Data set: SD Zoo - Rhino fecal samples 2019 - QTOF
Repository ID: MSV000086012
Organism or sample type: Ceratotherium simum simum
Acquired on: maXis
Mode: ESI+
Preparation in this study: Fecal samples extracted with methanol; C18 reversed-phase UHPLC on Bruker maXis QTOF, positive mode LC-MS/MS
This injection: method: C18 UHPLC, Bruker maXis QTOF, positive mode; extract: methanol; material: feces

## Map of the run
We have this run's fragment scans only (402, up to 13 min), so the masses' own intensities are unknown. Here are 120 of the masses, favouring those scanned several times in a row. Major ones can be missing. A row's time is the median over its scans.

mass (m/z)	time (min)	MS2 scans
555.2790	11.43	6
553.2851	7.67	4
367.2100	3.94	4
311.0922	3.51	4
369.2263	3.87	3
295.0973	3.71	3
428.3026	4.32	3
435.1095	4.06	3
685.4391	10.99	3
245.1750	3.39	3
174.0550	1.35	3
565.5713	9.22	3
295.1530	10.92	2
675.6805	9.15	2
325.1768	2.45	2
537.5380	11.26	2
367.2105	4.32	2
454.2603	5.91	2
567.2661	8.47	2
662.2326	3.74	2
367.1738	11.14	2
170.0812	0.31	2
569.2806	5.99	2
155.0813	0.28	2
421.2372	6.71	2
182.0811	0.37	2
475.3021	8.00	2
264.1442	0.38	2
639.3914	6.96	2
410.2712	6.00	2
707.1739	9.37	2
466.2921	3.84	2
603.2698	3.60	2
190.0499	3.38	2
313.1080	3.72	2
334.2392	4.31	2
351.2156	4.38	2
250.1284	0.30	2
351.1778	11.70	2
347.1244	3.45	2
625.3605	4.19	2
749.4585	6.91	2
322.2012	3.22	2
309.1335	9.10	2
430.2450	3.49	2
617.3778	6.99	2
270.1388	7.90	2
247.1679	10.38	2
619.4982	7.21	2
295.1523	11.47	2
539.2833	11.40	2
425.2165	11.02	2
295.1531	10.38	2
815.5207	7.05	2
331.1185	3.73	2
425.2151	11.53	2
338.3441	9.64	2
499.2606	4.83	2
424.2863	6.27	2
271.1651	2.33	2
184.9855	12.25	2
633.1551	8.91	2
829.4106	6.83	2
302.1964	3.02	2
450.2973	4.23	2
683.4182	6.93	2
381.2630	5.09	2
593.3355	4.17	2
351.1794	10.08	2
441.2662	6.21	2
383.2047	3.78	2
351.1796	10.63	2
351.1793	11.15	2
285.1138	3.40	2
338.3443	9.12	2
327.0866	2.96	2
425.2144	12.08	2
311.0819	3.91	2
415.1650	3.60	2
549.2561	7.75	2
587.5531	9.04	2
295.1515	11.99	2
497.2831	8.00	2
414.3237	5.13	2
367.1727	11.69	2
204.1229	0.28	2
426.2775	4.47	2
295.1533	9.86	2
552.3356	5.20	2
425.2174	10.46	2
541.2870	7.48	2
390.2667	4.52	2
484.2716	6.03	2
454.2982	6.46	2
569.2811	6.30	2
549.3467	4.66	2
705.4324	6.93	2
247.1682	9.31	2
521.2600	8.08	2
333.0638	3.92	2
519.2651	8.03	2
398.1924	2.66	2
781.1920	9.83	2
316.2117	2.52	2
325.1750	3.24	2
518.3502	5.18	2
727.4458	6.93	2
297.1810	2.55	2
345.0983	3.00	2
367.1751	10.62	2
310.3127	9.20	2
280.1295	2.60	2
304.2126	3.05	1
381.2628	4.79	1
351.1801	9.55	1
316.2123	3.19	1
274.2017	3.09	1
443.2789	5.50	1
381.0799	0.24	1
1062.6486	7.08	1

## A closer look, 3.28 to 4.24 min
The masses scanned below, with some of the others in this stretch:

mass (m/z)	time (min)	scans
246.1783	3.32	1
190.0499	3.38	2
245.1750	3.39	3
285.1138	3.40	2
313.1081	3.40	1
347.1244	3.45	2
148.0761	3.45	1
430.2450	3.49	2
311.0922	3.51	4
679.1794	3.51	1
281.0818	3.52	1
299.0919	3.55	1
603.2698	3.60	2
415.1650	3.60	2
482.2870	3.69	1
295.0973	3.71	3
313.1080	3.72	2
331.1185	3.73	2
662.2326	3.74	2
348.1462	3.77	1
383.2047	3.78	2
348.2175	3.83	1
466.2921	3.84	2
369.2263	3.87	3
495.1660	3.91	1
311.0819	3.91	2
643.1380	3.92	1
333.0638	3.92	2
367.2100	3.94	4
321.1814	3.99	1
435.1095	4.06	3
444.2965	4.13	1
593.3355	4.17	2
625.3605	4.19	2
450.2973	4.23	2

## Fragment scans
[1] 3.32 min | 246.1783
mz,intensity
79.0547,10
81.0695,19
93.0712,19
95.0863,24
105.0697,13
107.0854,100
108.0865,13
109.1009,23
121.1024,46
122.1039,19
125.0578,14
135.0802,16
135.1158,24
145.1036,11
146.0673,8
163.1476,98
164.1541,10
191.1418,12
C13H25O4+; most likely C13H24O4 as [M+H]+. No structure assigned. The selected precursor is its M+1 isotope peak.

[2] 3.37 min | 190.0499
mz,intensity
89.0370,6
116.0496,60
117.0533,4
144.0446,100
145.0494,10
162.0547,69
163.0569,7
Tentatively Kynurenic acid, O=C(O)c1cc(=O)c2ccccc2[nH]1 or a related isomer (C10H7NO3, [M+H]+).
Ranked candidates for C10H7NO3 [M+H]+:
- Kynurenic acid, O=C(O)c1cc(=O)c2ccccc2[nH]1 (49%)
- 8-hydroxy-2-quinolinecarboxylic acid, O=C(O)c1ccc2cccc(O)c2n1 (5%)
- something else (46%)
Fragment ions:
- 89.0370 C7H5+
- 116.0496 C8H6N+ (loss of C2H2O3)
- 144.0446 C9H6NO+ (loss of CH2O2)
- 162.0547 C9H8NO2+ (loss of CO)

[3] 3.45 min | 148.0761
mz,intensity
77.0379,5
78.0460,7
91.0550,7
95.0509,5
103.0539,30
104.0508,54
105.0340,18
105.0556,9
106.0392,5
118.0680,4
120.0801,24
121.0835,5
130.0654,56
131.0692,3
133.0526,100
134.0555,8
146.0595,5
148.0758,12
[M+H]+ of C9H9NO; best candidate, uncertain: 3-methyl-2-oxindole, CC1C(O)=Nc2ccccc21.
Ranked candidates for C9H9NO [M+H]+:
- 3-methyl-2-oxindole, CC1C(O)=Nc2ccccc21 (64%)
- 2-methyl-1H-indol-3-ol, Cc1[nH]c2ccccc2c1O (6%)
- something else (30%)
Fragment ions:
- 77.0379 C6H5+ (loss of C3H5NO)
- 91.0550 C7H7+ (loss of C2H3NO)
- 95.0509 C6H7O+ (loss of C3H3N)
- 103.0539 C8H7+ (loss of CH3NO)
- 104.0508 C7H6N+ (loss of C2H4O)
- 105.0340 C7H5O+ (loss of C2H5N)
- 120.0801 C8H10N+ (loss of CO)
- 130.0654 C9H8N+ (loss of H2O)
- 148.0758 precursor

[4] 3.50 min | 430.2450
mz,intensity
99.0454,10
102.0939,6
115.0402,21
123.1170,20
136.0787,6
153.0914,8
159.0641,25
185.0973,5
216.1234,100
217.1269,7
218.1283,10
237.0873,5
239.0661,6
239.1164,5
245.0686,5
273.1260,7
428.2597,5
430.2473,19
Likely COC(=O)CCC(=O)OCCN1C(C)(C)CC(OC(=O)CCC(=O)OC)CC1(C)C (C21H35NO8, [M+H]+). This scan alone may not settle the call.
Ranked candidates for C21H35NO8 [M+H]+:
- COC(=O)CCC(=O)OCCN1C(C)(C)CC(OC(=O)CCC(=O)OC)CC1(C)C (73%)
- something else (27%)
Fragment ions:
- 99.0454 C5H7O2+
- 115.0402 C5H7O3+ (piece *C(=O)CCC(=O)OC)
- 123.1170 C9H15+
- 153.0914 C9H13O2+
- 159.0641 C7H11O4+ (piece *CCOC(=O)CCC(=O)OC)
- 185.0973 C13H13O+
- 216.1234 C10H18NO4+
- 245.0686 C10H13O7+
- 430.2473 precursor

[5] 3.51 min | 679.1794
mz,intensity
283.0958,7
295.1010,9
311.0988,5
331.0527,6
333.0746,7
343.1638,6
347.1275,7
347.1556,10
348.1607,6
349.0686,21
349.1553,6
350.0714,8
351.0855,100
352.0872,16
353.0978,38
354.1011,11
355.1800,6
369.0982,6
Ion formula probably C36H32NaO12+.
Fragment ions:
- 349.1553 C24H22NaO+

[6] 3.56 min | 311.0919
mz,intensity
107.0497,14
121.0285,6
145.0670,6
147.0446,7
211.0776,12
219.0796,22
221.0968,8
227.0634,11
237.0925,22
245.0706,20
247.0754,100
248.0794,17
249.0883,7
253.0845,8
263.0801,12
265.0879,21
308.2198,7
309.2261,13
C18H15O5+; most likely C18H14O5 as [M+H]+. No structure assigned.
Fragment ions:
- 107.0497 C7H7O+
- 121.0285 C7H5O2+
- 145.0670 C10H9O+
- 147.0446 C9H7O2+
- 211.0776 C14H11O2+
- 219.0796 C16H11O+ (loss of C2H4O4)
- 221.0968 C16H13O+ (loss of C2H2O4)
- 237.0925 C16H13O2+ (loss of C2H2O3)
- 247.0754 C17H11O2+ (loss of CH2O2 + H2O)
- 253.0845 C16H13O3+ (loss of C2H2O2)
- 265.0879 C17H13O3+ (loss of CH2O2)

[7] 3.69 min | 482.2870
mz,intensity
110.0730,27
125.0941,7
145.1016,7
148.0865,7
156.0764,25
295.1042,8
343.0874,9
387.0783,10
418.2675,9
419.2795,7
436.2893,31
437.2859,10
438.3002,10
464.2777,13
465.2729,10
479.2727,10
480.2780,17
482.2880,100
Ion formula probably C24H40N3O7+. This scan alone may not settle the call.
Fragment ions:
- 145.1016 C11H13+
- 148.0865 C8H10N3+
- 156.0764 C6H10N3O2+
- 438.3002 C23H40N3O5+ (loss of CO2)
- 464.2777 C24H38N3O6+ (loss of H2O)
- 482.2880 precursor

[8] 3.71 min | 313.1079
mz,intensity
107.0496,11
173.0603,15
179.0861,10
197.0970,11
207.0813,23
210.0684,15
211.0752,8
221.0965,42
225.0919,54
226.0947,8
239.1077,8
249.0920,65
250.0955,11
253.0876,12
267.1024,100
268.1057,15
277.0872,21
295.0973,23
C18H17O5+; most likely C18H16O5 as [M+H]+. No structure assigned.
Fragment ions:
- 107.0496 C7H7O+
- 173.0603 C11H9O2+
- 179.0861 C14H11+
- 197.0970 C14H13O+
- 207.0813 C15H11O+
- 211.0752 C14H11O2+
- 221.0965 C16H13O+ (loss of C2H4O4)
- 225.0919 C15H13O2+ (loss of C3H4O3)
- 239.1077 C16H15O2+ (loss of C2H2O3)
- 249.0920 C17H13O2+ (loss of CH2O2 + H2O)
- 253.0876 C16H13O3+ (loss of C2H4O2)
- 267.1024 C17H15O3+ (loss of CH2O2)
- 277.0872 C18H13O3+ (loss of 2 H2O)
- 295.0973 C18H15O4+ (loss of H2O)

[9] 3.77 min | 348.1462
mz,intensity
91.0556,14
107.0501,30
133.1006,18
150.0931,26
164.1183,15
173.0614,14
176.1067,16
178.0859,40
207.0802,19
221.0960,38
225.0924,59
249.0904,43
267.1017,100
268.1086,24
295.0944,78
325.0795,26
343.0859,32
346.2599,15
Ion formula probably C18H22NO6+.
Fragment ions:
- 91.0556 C7H7+
- 107.0501 C7H7O+
- 133.1006 C10H13+
- 150.0931 C9H12NO+
- 173.0614 C11H9O2+
- 176.1067 C11H14NO+
- 178.0859 C10H12NO2+
- 207.0802 C15H11O+
- 221.0960 C16H13O+
- 225.0924 C15H13O2+
- 249.0904 C17H13O2+
- 267.1017 C17H15O3+
- 295.0944 C18H15O4+ (loss of 2 H2O + NH3)

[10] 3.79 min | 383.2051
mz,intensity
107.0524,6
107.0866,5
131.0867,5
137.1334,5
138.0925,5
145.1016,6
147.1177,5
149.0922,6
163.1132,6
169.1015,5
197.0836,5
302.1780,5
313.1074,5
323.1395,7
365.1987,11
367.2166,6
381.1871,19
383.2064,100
Ion formula probably C24H31O2S+. This scan alone may not settle the call.

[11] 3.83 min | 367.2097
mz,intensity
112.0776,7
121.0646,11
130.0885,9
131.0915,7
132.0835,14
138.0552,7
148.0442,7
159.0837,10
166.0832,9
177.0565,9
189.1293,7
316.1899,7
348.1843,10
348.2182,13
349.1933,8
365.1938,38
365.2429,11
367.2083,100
Ion formula probably C18H32NaO6+. This scan alone may not settle the call.

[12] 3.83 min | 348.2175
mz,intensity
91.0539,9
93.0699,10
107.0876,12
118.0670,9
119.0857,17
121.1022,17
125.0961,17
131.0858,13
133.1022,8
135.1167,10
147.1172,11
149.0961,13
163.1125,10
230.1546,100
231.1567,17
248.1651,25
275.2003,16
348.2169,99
C20H30NO4+; most likely C20H29NO4 as [M+H]+. No structure assigned. This scan alone may not settle the call.
Fragment ions:
- 91.0539 C7H7+
- 93.0699 C7H9+
- 107.0876 C8H11+
- 118.0670 C8H8N+
- 119.0857 C9H11+
- 121.1022 C9H13+
- 125.0961 C8H13O+
- 131.0858 C10H11+
- 133.1022 C10H13+
- 135.1167 C10H15+
- 147.1172 C11H15+
- 149.0961 C10H13O+
- 163.1125 C11H15O+
- 230.1546 C15H20NO+
- 248.1651 C15H22NO2+
- 275.2003 C18H27O2+ (loss of C2H3NO2)
- 348.2169 precursor

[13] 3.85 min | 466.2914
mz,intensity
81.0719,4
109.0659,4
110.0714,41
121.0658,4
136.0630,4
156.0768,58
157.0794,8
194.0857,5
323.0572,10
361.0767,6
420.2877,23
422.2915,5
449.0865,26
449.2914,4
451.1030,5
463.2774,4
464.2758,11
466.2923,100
Ion formula probably C24H40N3O6+.
Fragment ions:
- 81.0719 C6H9+
- 109.0659 C7H9O+
- 110.0714 C5H8N3+
- 121.0658 C8H9O+
- 156.0768 C6H10N3O2+
- 420.2877 C23H38N3O4+ (loss of CH2O2)
- 466.2923 precursor

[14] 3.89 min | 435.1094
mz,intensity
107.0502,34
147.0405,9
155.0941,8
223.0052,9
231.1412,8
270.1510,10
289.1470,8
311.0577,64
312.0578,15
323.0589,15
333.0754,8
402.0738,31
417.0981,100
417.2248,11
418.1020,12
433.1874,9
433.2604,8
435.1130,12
C24H19O8+; most likely C24H18O8 as [M+H]+. No structure assigned. This scan alone may not settle the call.
Fragment ions:
- 107.0502 C7H7O+
- 311.0577 C17H11O6+
- 323.0589 C18H11O6+
- 333.0754 C20H13O5+
- 417.0981 C24H17O7+ (loss of H2O)
- 435.1130 precursor

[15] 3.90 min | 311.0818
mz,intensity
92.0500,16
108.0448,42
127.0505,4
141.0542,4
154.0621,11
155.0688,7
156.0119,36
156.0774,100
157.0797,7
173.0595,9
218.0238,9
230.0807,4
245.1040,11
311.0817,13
Likely Sulfadimethoxine, COc1cc(NS(=O)(=O)c2ccc(N)cc2)nc(OC)n1 (C12H14N4O4S, [M+H]+).
Ranked candidates for C12H14N4O4S [M+H]+:
- Sulfadimethoxine, COc1cc(NS(=O)(=O)c2ccc(N)cc2)nc(OC)n1 (79%)
- sulphamoprine, COc1cc(OC)nc(NS(=O)(=O)c2ccc(N)cc2)n1 (9%)
- Sulfadoxine, COc1ncnc(NS(=O)(=O)c2ccc(N)cc2)c1OC (5%)
- something else (7%)
Fragment ions:
- 92.0500 C6H6N+ (piece *c1ccc(N)cc1)
- 108.0448 C6H6NO+
- 141.0542 C7H9O3+
- 154.0621 C6H8N3O2+ (piece *Nc1cc(OC)nc(OC)n1)
- 156.0119 C6H6NO2S+ (piece *S(=O)(=O)c1ccc(N)cc1)
- 156.0774 C6H10N3O2+ (piece *Nc1cc(OC)nc(OC)n1)
- 218.0238 C6H8N3O4S+ (piece *S(=O)(=O)Nc1cc(OC)nc(OC)n1)
- 245.1040 C12H13N4O2+ (loss of H2O2S)
- 311.0817 precursor

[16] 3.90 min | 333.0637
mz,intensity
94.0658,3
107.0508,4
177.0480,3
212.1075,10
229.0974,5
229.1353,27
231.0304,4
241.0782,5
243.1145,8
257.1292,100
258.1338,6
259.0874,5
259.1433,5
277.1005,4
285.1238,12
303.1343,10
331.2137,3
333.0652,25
Elutes with scan 15, and together they fit one molecule, C12H14N4O4S, as [M+H]+ there and [M+Na]+ here. The ion is then C12H14N4NaO4S+.

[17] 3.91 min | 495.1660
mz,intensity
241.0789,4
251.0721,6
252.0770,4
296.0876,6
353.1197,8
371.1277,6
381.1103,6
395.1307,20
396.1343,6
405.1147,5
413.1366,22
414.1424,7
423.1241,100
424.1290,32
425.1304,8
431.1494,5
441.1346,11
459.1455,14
Ion formula probably C27H27O9+.
Fragment ions:
- 251.0721 C16H11O3+
- 353.1197 C24H17O3+
- 371.1277 C24H19O4+
- 381.1103 C25H17O4+
- 413.1366 C26H21O5+
- 423.1241 C27H19O5+
- 431.1494 C26H23O6+ (loss of CH2O2 + H2O)
- 441.1346 C27H21O6+ (loss of 3 H2O)
- 459.1455 C27H23O7+ (loss of 2 H2O)

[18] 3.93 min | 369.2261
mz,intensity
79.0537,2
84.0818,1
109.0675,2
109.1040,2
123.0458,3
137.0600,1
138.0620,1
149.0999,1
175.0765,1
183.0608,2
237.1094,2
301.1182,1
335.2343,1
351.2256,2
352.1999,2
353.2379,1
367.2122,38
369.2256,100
Ion formula probably C18H34NaO6+. This scan alone may not settle the call.

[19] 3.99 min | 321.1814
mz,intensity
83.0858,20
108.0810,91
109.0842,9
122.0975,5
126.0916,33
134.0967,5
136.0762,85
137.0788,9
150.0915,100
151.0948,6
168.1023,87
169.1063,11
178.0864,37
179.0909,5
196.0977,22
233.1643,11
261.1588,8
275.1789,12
C17H25N2O4+; most likely C17H24N2O4 as [M+H]+. No structure assigned.
Fragment ions:
- 83.0858 C6H11+
- 108.0810 C7H10N+
- 122.0975 C8H12N+
- 126.0916 C7H12NO+
- 134.0967 C9H12N+
- 136.0762 C8H10NO+
- 150.0915 C9H12NO+
- 168.1023 C9H14NO2+
- 178.0864 C10H12NO2+
- 196.0977 C10H14NO3+
- 233.1643 C14H21N2O+ (loss of C3H4O3)
- 261.1588 C15H21N2O2+ (loss of C2H4O2)
- 275.1789 C16H23N2O2+ (loss of CH2O2)

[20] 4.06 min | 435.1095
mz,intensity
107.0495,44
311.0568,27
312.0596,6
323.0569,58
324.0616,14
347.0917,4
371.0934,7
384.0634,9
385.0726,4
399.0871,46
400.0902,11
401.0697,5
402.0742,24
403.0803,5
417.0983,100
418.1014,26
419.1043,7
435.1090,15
C24H19O8+; most likely C24H18O8 as [M+H]+. No structure assigned.
Fragment ions:
- 107.0495 C7H7O+
- 311.0568 C17H11O6+
- 323.0569 C18H11O6+
- 347.0917 C21H15O5+ (loss of C3H4O3)
- 371.0934 C23H15O5+ (loss of CH2O2 + H2O)
- 385.0726 C23H13O6+
- 399.0871 C24H15O6+ (loss of 2 H2O)
- 401.0697 C23H13O7+
- 417.0983 C24H17O7+ (loss of H2O)
- 435.1090 precursor

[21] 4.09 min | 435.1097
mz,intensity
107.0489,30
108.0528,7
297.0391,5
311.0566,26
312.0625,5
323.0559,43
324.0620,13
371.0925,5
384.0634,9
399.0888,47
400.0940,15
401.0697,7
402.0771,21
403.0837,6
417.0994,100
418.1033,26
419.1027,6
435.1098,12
C24H19O8+; most likely C24H18O8 as [M+H]+. No structure assigned.
Fragment ions:
- 107.0489 C7H7O+
- 297.0391 C16H9O6+
- 311.0566 C17H11O6+
- 323.0559 C18H11O6+
- 371.0925 C23H15O5+ (loss of CH2O2 + H2O)
- 399.0888 C24H15O6+ (loss of 2 H2O)
- 401.0697 C23H13O7+
- 403.0837 C23H15O7+ (loss of CH4O)
- 417.0994 C24H17O7+ (loss of H2O)
- 435.1098 precursor

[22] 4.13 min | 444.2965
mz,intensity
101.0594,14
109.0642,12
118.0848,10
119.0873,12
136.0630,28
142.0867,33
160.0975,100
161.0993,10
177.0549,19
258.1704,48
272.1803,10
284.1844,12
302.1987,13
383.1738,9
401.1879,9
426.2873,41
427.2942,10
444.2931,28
Composition C23H42NO7+; not identified further. This scan alone may not settle the call.
Fragment ions:
- 101.0594 C5H9O2+
- 109.0642 C7H9O+
- 118.0848 C5H12NO2+
- 119.0873 C9H11+
- 142.0867 C7H12NO2+
- 160.0975 C7H14NO3+
- 177.0549 C10H9O3+
- 258.1704 C13H24NO4+
- 284.1844 C15H26NO4+
- 302.1987 C15H28NO5+
- 426.2873 C23H40NO6+ (loss of H2O)
- 444.2931 precursor

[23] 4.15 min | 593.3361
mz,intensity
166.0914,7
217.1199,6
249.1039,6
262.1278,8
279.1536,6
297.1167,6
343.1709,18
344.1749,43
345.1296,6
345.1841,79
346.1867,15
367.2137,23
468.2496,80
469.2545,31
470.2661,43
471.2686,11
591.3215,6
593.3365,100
[M+H]+ of C33H44N4O6; best candidate, uncertain: Urobilinogen, CCC1=C(C)C(Cc2[nH]c(Cc3[nH]c(CC4NC(=O)C(C)=C4CC)c(C)c3CCC(=O)O)c(CCC(=O)O)c2C)NC1=O.
Ranked candidates for C33H44N4O6 [M+H]+:
- Urobilinogen, CCC1=C(C)C(Cc2[nH]c(Cc3[nH]c(CC4NC(=O)C(C)=C4CC)c(C)c3CCC(=O)O)c(CCC(=O)O)c2C)NC1=O (55%)
- CCC=C(C)C(Cc1[nH]c(C=C2N=C(CC3NC(=O)C(C)=C3CC)C(C)=C2CCC(=O)O)c(CCC(=O)O)c1C)NC=O (4%)
- CCC1=C(C)C(Cc2[nH]c(Cc3[nH]c(CC4NC(=O)C(CC)=C4C)c(C)c3CCC(=O)O)c(CCC(=O)O)c2C)NC1=O (4%)
- something else (37%)
Fragment ions:
- 217.1199 C9H17N2O4+
- 249.1039 C16H13N2O+
- 262.1278 C11H20NO6+
- 279.1536 C11H23N2O6+
- 343.1709 C24H23O2+
- 344.1749 C22H22N3O+
- 593.3365 precursor

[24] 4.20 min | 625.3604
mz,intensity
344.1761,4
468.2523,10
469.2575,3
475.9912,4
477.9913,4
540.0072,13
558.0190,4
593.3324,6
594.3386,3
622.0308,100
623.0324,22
Composition C34H49N4O7+; not identified further. This scan alone may not settle the call. Some main peaks are unassigned, so the spectrum may be mixed.

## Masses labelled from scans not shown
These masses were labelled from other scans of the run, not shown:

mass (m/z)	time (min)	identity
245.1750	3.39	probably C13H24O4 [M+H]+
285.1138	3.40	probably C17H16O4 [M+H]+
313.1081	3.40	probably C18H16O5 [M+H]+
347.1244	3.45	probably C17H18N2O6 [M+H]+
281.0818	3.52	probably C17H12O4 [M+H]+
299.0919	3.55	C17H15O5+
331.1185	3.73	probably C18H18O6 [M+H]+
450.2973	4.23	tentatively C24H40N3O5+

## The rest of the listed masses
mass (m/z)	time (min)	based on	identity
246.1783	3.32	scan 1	perhaps an isotope peak of C13H25O4+
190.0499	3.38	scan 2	tentatively Kynurenic acid or an isomer, C10H7NO3 [M+H]+
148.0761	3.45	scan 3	tentatively 3-methyl-2-oxindole, C9H9NO [M+H]+
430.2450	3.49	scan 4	likely COC(=O)CCC(=O)OCCN1C(C)(C)CC(OC(=O)CCC(=O)OC)CC1(C)C, C21H35NO8 [M+H]+, usually a lab contaminant
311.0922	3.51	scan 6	probably C18H14O5 [M+H]+
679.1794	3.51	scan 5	tentatively C36H32NaO12+
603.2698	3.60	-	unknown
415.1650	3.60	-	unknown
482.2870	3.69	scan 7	tentatively C24H40N3O7+
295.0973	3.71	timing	probably [M+H-2H2O]+ of the molecule that gives 331.1185 (C18H18O6)
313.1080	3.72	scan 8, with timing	probably [M+H-H2O]+ of the molecule that gives 331.1185 (C18H18O6)
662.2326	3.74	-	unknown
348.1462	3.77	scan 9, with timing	probably [M+NH4]+ of the molecule that gives 331.1185 (C18H18O6)
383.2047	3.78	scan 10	tentatively C24H31O2S+
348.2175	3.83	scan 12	probably C20H29NO4 [M+H]+
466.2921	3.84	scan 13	tentatively C24H40N3O6+
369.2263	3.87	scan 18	tentatively C18H34NaO6+
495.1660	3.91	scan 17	tentatively C27H27O9+
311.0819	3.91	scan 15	likely Sulfadimethoxine, C12H14N4O4S [M+H]+, often an added standard
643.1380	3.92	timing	probably [2M+Na]+ of the molecule that gives 311.0819 (likely Sulfadimethoxine), often an added standard
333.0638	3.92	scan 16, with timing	probably [M+Na]+ of the molecule that gives 311.0819 (likely Sulfadimethoxine), often an added standard
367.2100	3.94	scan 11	tentatively C18H32NaO6+
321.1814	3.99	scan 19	probably C17H24N2O4 [M+H]+
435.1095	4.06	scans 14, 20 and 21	probably C24H18O8 [M+H]+
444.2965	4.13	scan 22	probably C23H42NO7+
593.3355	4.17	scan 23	tentatively Urobilinogen, C33H44N4O6 [M+H]+
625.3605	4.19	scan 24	probably C34H49N4O7+ (the spectrum may be mixed)

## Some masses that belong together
- At 3.73 min, 4 masses probably come from one molecule, C18H18O6: 331.1185 [M+H]+, 348.1462 [M+NH4]+, 313.1080 [M+H-H2O]+ and 295.0973 [M+H-2H2O]+.
- At 3.91 min, 3 masses probably come from one molecule, likely Sulfadimethoxine (C12H14N4O4S), often an added standard: 311.0819 [M+H]+, 333.0638 [M+Na]+ and 643.1380 [2M+Na]+.